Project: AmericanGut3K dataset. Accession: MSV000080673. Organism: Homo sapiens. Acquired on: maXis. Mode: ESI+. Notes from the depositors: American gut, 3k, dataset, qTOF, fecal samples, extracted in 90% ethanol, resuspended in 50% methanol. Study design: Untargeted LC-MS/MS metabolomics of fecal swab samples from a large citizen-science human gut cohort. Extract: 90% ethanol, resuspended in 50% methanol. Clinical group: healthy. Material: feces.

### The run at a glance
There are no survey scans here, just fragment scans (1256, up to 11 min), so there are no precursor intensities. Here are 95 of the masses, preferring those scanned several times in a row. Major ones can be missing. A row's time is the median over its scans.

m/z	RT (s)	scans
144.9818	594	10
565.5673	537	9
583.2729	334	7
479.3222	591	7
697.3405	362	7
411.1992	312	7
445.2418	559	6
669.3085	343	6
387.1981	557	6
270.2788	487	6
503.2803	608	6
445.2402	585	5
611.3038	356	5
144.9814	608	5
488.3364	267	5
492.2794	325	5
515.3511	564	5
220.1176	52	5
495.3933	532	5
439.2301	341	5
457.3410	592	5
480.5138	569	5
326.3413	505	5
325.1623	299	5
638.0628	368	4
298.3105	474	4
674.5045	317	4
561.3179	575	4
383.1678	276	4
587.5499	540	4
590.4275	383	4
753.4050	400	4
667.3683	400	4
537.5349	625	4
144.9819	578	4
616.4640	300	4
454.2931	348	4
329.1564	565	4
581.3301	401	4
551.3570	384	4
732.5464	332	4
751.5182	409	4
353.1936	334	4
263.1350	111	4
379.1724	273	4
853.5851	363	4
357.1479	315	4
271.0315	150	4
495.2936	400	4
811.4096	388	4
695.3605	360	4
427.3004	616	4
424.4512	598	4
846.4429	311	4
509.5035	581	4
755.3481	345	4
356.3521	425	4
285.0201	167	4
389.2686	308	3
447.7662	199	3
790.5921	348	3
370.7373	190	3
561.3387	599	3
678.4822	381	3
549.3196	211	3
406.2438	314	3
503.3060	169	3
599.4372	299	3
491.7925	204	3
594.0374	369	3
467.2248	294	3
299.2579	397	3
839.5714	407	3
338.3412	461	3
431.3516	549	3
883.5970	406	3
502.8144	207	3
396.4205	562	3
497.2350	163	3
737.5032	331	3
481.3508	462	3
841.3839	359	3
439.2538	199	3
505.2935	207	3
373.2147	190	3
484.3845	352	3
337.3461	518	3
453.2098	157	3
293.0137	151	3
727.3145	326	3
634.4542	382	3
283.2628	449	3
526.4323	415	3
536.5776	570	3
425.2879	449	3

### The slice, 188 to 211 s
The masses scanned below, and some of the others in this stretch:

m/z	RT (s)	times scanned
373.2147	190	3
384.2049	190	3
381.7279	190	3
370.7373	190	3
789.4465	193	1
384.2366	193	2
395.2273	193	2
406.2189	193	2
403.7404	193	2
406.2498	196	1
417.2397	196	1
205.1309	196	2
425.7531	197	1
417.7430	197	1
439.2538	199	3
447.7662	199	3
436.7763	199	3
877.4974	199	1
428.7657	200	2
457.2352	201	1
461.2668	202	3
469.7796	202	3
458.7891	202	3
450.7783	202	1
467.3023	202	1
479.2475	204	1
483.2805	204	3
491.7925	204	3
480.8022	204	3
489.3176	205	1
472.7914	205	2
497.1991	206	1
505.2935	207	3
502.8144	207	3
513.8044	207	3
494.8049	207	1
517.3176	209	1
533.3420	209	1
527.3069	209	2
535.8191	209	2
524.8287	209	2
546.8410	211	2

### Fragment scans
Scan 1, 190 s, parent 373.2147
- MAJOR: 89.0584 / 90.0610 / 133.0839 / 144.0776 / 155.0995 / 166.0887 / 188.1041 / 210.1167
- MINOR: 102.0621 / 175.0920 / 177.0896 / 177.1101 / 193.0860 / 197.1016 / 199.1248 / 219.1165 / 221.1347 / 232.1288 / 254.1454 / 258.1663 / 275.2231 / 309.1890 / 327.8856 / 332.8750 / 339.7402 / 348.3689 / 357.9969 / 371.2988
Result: Likely magnesium adduct ion: MgC11H33N4O8+. Confidence 0.58.

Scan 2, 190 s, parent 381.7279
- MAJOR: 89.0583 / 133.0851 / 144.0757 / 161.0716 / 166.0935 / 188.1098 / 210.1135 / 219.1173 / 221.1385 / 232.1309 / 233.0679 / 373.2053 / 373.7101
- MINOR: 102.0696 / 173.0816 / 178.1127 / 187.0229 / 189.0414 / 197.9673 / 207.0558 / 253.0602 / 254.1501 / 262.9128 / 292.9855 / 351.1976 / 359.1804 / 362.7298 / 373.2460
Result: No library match. Formula: undetermined. Small ions: 144.0757 C5H10N3O2+.

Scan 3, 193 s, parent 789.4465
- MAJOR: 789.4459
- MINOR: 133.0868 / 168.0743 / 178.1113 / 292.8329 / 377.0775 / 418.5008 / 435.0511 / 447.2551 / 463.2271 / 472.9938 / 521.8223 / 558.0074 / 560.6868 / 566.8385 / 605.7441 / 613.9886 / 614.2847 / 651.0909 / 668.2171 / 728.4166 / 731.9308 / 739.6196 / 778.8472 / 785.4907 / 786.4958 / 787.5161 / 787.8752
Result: Tentative composition C34H70NaO18+. Another ion of the same compound would help confirm this.

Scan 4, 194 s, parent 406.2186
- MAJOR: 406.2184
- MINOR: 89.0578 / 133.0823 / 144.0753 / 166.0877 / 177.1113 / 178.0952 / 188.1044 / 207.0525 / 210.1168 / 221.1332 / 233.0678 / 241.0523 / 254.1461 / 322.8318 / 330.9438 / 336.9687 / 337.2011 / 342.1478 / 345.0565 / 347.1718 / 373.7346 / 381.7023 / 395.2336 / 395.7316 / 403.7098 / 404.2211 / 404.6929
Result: Tentative composition C20H33NNaO6+. Another ion of the same compound would help confirm this.

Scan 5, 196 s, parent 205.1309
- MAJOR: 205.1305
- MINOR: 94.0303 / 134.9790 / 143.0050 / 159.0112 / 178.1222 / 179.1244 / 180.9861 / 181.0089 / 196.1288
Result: Ion formula C10H18N2NaO+; adduct and structure open. A better scan would help confirm this.

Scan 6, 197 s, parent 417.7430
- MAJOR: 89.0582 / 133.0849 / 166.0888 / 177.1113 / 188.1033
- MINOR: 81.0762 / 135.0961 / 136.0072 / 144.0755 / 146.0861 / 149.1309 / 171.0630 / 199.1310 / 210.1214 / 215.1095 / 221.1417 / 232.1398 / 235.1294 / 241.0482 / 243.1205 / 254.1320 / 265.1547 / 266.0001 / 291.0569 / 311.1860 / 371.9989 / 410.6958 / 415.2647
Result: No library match. Formula: undetermined. Small ions: 144.0755 C5H10N3O2+.

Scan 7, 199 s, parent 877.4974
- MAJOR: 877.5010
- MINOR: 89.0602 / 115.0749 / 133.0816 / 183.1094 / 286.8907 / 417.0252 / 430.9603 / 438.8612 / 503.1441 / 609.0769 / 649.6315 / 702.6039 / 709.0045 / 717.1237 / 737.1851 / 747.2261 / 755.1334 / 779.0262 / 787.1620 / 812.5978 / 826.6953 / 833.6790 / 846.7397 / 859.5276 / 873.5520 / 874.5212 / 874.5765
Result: Tentative composition C38H78NaO20+. Another ion of the same compound would help confirm this.

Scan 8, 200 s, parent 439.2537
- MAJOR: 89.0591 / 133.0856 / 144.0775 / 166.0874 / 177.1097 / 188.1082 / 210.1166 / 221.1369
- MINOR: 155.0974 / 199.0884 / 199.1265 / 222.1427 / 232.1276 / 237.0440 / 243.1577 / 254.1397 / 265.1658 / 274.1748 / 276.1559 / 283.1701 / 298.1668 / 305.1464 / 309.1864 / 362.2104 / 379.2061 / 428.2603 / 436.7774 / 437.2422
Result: Tentative composition C20H39O10+. A better scan would help confirm this. Confidence 0.78.
Peak formulas, by exact mass:
89.0591 C4H9O2+
133.0856 C6H13O3+
221.1369 C10H21O5+
243.1577 C13H23O4+

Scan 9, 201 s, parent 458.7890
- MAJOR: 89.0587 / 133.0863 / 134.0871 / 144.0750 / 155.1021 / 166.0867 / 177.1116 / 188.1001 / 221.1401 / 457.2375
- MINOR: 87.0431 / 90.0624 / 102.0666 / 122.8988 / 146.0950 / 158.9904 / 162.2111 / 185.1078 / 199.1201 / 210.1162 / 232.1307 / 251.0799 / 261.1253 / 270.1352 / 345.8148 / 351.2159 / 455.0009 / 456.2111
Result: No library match. Formula: undetermined. Small ions: 166.0867 C9H12NO2+, 133.0863 C6H13O3+, 89.0587 C4H9O2+, 87.0431 C4H7O2+.

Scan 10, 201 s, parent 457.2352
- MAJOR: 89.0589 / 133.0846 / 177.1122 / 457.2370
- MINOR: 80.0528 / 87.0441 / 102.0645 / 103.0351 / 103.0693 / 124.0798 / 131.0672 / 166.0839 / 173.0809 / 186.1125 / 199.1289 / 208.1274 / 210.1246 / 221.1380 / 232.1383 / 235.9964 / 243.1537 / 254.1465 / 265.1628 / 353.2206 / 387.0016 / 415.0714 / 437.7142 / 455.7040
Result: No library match. Formula: undetermined. Small ions: 89.0589 C4H9O2+, 87.0441 C4H7O2+.

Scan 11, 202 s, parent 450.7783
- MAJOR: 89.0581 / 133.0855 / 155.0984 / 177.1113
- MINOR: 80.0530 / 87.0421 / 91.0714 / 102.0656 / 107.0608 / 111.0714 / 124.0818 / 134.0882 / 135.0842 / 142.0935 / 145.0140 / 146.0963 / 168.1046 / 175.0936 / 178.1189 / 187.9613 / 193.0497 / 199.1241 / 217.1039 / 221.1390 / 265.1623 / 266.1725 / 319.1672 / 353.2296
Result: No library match. Formula: undetermined. Small ions: 146.0963 C10H12N+, 102.0656 C3H8N3O+.

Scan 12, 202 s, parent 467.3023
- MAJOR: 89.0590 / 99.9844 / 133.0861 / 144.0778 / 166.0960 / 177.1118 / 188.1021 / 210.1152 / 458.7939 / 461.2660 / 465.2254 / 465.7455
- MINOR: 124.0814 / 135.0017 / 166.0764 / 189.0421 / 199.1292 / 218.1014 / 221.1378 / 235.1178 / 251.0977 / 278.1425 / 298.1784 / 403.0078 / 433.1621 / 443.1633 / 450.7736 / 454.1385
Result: Tentative composition C26H43O7+. A better scan would help confirm this. Much of the strong signal is not assigned to this ion.

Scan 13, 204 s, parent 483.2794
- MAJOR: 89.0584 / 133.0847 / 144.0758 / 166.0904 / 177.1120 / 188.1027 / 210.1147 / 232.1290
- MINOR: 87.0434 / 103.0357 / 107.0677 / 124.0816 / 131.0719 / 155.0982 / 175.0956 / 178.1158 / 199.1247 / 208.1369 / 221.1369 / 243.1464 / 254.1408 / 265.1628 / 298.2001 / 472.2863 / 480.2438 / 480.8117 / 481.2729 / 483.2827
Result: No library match. Formula: undetermined. Small ions: 144.0758 C5H10N3O2+, 87.0434 C4H7O2+.

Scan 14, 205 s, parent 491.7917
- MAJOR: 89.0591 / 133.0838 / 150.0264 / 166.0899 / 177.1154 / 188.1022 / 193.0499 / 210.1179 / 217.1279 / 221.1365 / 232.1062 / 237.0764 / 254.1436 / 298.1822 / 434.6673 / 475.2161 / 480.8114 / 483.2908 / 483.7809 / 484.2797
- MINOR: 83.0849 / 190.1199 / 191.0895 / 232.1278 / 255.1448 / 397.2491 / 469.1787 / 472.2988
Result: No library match. Formula: undetermined. Small ions: 89.0591 C4H9O2+, 83.0849 C6H11+.

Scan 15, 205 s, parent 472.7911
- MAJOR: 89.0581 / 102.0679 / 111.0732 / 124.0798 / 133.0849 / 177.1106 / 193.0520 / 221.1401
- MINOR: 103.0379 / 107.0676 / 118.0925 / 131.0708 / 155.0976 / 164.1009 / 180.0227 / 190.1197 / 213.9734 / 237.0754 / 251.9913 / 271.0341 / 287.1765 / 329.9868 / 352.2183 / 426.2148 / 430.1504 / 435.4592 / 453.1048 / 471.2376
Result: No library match. Formula: undetermined. Small ions: 131.0708 C6H11O3+, 103.0379 C4H7O3+.

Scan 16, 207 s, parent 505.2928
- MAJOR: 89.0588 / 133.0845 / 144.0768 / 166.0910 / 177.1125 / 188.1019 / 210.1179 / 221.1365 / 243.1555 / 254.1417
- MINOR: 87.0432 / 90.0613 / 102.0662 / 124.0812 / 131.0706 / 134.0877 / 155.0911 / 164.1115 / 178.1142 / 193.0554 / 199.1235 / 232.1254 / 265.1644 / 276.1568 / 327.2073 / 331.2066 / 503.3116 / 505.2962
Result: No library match. Formula: undetermined. Small ions: 131.0706 C6H11O3+, 89.0588 C4H9O2+, 87.0432 C4H7O2+.

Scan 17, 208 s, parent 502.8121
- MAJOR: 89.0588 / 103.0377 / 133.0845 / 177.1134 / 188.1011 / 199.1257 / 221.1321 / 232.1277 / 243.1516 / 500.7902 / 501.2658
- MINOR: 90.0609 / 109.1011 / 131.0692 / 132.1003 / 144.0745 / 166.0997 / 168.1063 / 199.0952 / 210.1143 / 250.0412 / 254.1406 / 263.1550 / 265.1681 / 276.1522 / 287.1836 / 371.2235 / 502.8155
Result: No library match. Formula: undetermined. Small ions: 109.1011 C8H13+, 103.0377 C4H7O3+, 89.0588 C4H9O2+.

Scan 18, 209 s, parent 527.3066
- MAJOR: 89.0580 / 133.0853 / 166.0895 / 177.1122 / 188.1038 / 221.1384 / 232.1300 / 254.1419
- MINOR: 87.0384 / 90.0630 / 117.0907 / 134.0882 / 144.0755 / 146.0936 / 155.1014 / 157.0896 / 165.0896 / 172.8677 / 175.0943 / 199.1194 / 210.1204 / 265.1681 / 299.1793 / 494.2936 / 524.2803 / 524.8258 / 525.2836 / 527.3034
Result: Tentative composition C24H47O12+. A better scan would help confirm this. Confidence 0.88.
Peak formulas, by exact mass:
117.0907 C6H13O2+
133.0853 C6H13O3+
177.1122 C8H17O4+
221.1384 C10H21O5+
527.3034 C24H47O12+ precursor
Structure candidates for C24H46O12 [M+H]+, most likely first:
C#COCCOCCOCCOCCOCCOCCOCCOCCOCCOCCOCCO: 0.11
C=C(C)C(=O)OCCOCCOCCOCCOCCOCCOCCOCCOCCOCCO: 0.05
other: 0.84

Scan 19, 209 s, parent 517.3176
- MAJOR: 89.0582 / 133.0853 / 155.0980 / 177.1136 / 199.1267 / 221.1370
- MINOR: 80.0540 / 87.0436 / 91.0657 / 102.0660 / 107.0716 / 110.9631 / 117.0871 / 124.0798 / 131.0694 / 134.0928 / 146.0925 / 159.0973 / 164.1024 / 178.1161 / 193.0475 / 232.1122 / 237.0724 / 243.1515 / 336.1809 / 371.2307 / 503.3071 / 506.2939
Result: Tentative composition C23H49O12+.

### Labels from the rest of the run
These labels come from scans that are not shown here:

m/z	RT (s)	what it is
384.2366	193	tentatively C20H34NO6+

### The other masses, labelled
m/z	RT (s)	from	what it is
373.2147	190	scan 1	probably a magnesium adduct ion, in a PEG-type series, so probably a contaminant
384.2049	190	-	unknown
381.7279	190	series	likely a PEG-type polymer or detergent, one of a series 44.026 Da apart in neutral mass
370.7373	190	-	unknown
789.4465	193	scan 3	tentatively C34H70NaO18+
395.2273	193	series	likely a PEG-type polymer or detergent, one of a series 44.026 Da apart in neutral mass
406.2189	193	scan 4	tentatively C20H33NNaO6+
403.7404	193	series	likely a PEG-type polymer or detergent, one of a series 44.026 Da apart in neutral mass
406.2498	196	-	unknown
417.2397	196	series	likely a PEG-type polymer or detergent, one of a series 44.026 Da apart in neutral mass
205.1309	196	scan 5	probably C10H18N2NaO+
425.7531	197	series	likely a PEG-type polymer or detergent, one of a series 44.026 Da apart in neutral mass
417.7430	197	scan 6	unknown
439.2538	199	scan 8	tentatively C20H39O10+, in a PEG-type series, so probably a contaminant
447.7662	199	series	likely a PEG-type polymer or detergent, one of a series 44.026 Da apart in neutral mass
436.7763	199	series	likely a PEG-type polymer or detergent, one of a series 44.026 Da apart in neutral mass
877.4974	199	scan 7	tentatively C38H78NaO20+
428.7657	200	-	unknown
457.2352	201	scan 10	unknown
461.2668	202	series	likely a PEG-type polymer or detergent, one of a series 44.026 Da apart in neutral mass
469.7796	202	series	likely a PEG-type polymer or detergent, one of a series 44.026 Da apart in neutral mass
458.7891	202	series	likely a PEG-type polymer or detergent, one of a series 44.026 Da apart in neutral mass
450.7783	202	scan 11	unknown
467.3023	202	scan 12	tentatively C26H43O7+ (the spectrum may be mixed)
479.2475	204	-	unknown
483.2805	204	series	likely a PEG-type polymer or detergent, one of a series 44.026 Da apart in neutral mass
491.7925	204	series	likely a PEG-type polymer or detergent, one of a series 44.026 Da apart in neutral mass
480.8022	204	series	likely a PEG-type polymer or detergent, one of a series 44.026 Da apart in neutral mass
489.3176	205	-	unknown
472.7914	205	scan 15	unknown
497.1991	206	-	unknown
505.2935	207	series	likely a PEG-type polymer or detergent, one of a series 44.026 Da apart in neutral mass
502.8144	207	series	likely a PEG-type polymer or detergent, one of a series 44.026 Da apart in neutral mass
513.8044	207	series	likely a PEG-type polymer or detergent, one of a series 44.026 Da apart in neutral mass
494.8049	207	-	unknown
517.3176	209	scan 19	tentatively C23H49O12+
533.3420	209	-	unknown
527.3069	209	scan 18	tentatively C24H47O12+, in a PEG-type series, so probably a contaminant
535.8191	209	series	likely a PEG-type polymer or detergent, one of a series 44.026 Da apart in neutral mass
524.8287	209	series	likely a PEG-type polymer or detergent, one of a series 44.026 Da apart in neutral mass
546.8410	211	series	likely a PEG-type polymer or detergent, one of a series 44.026 Da apart in neutral mass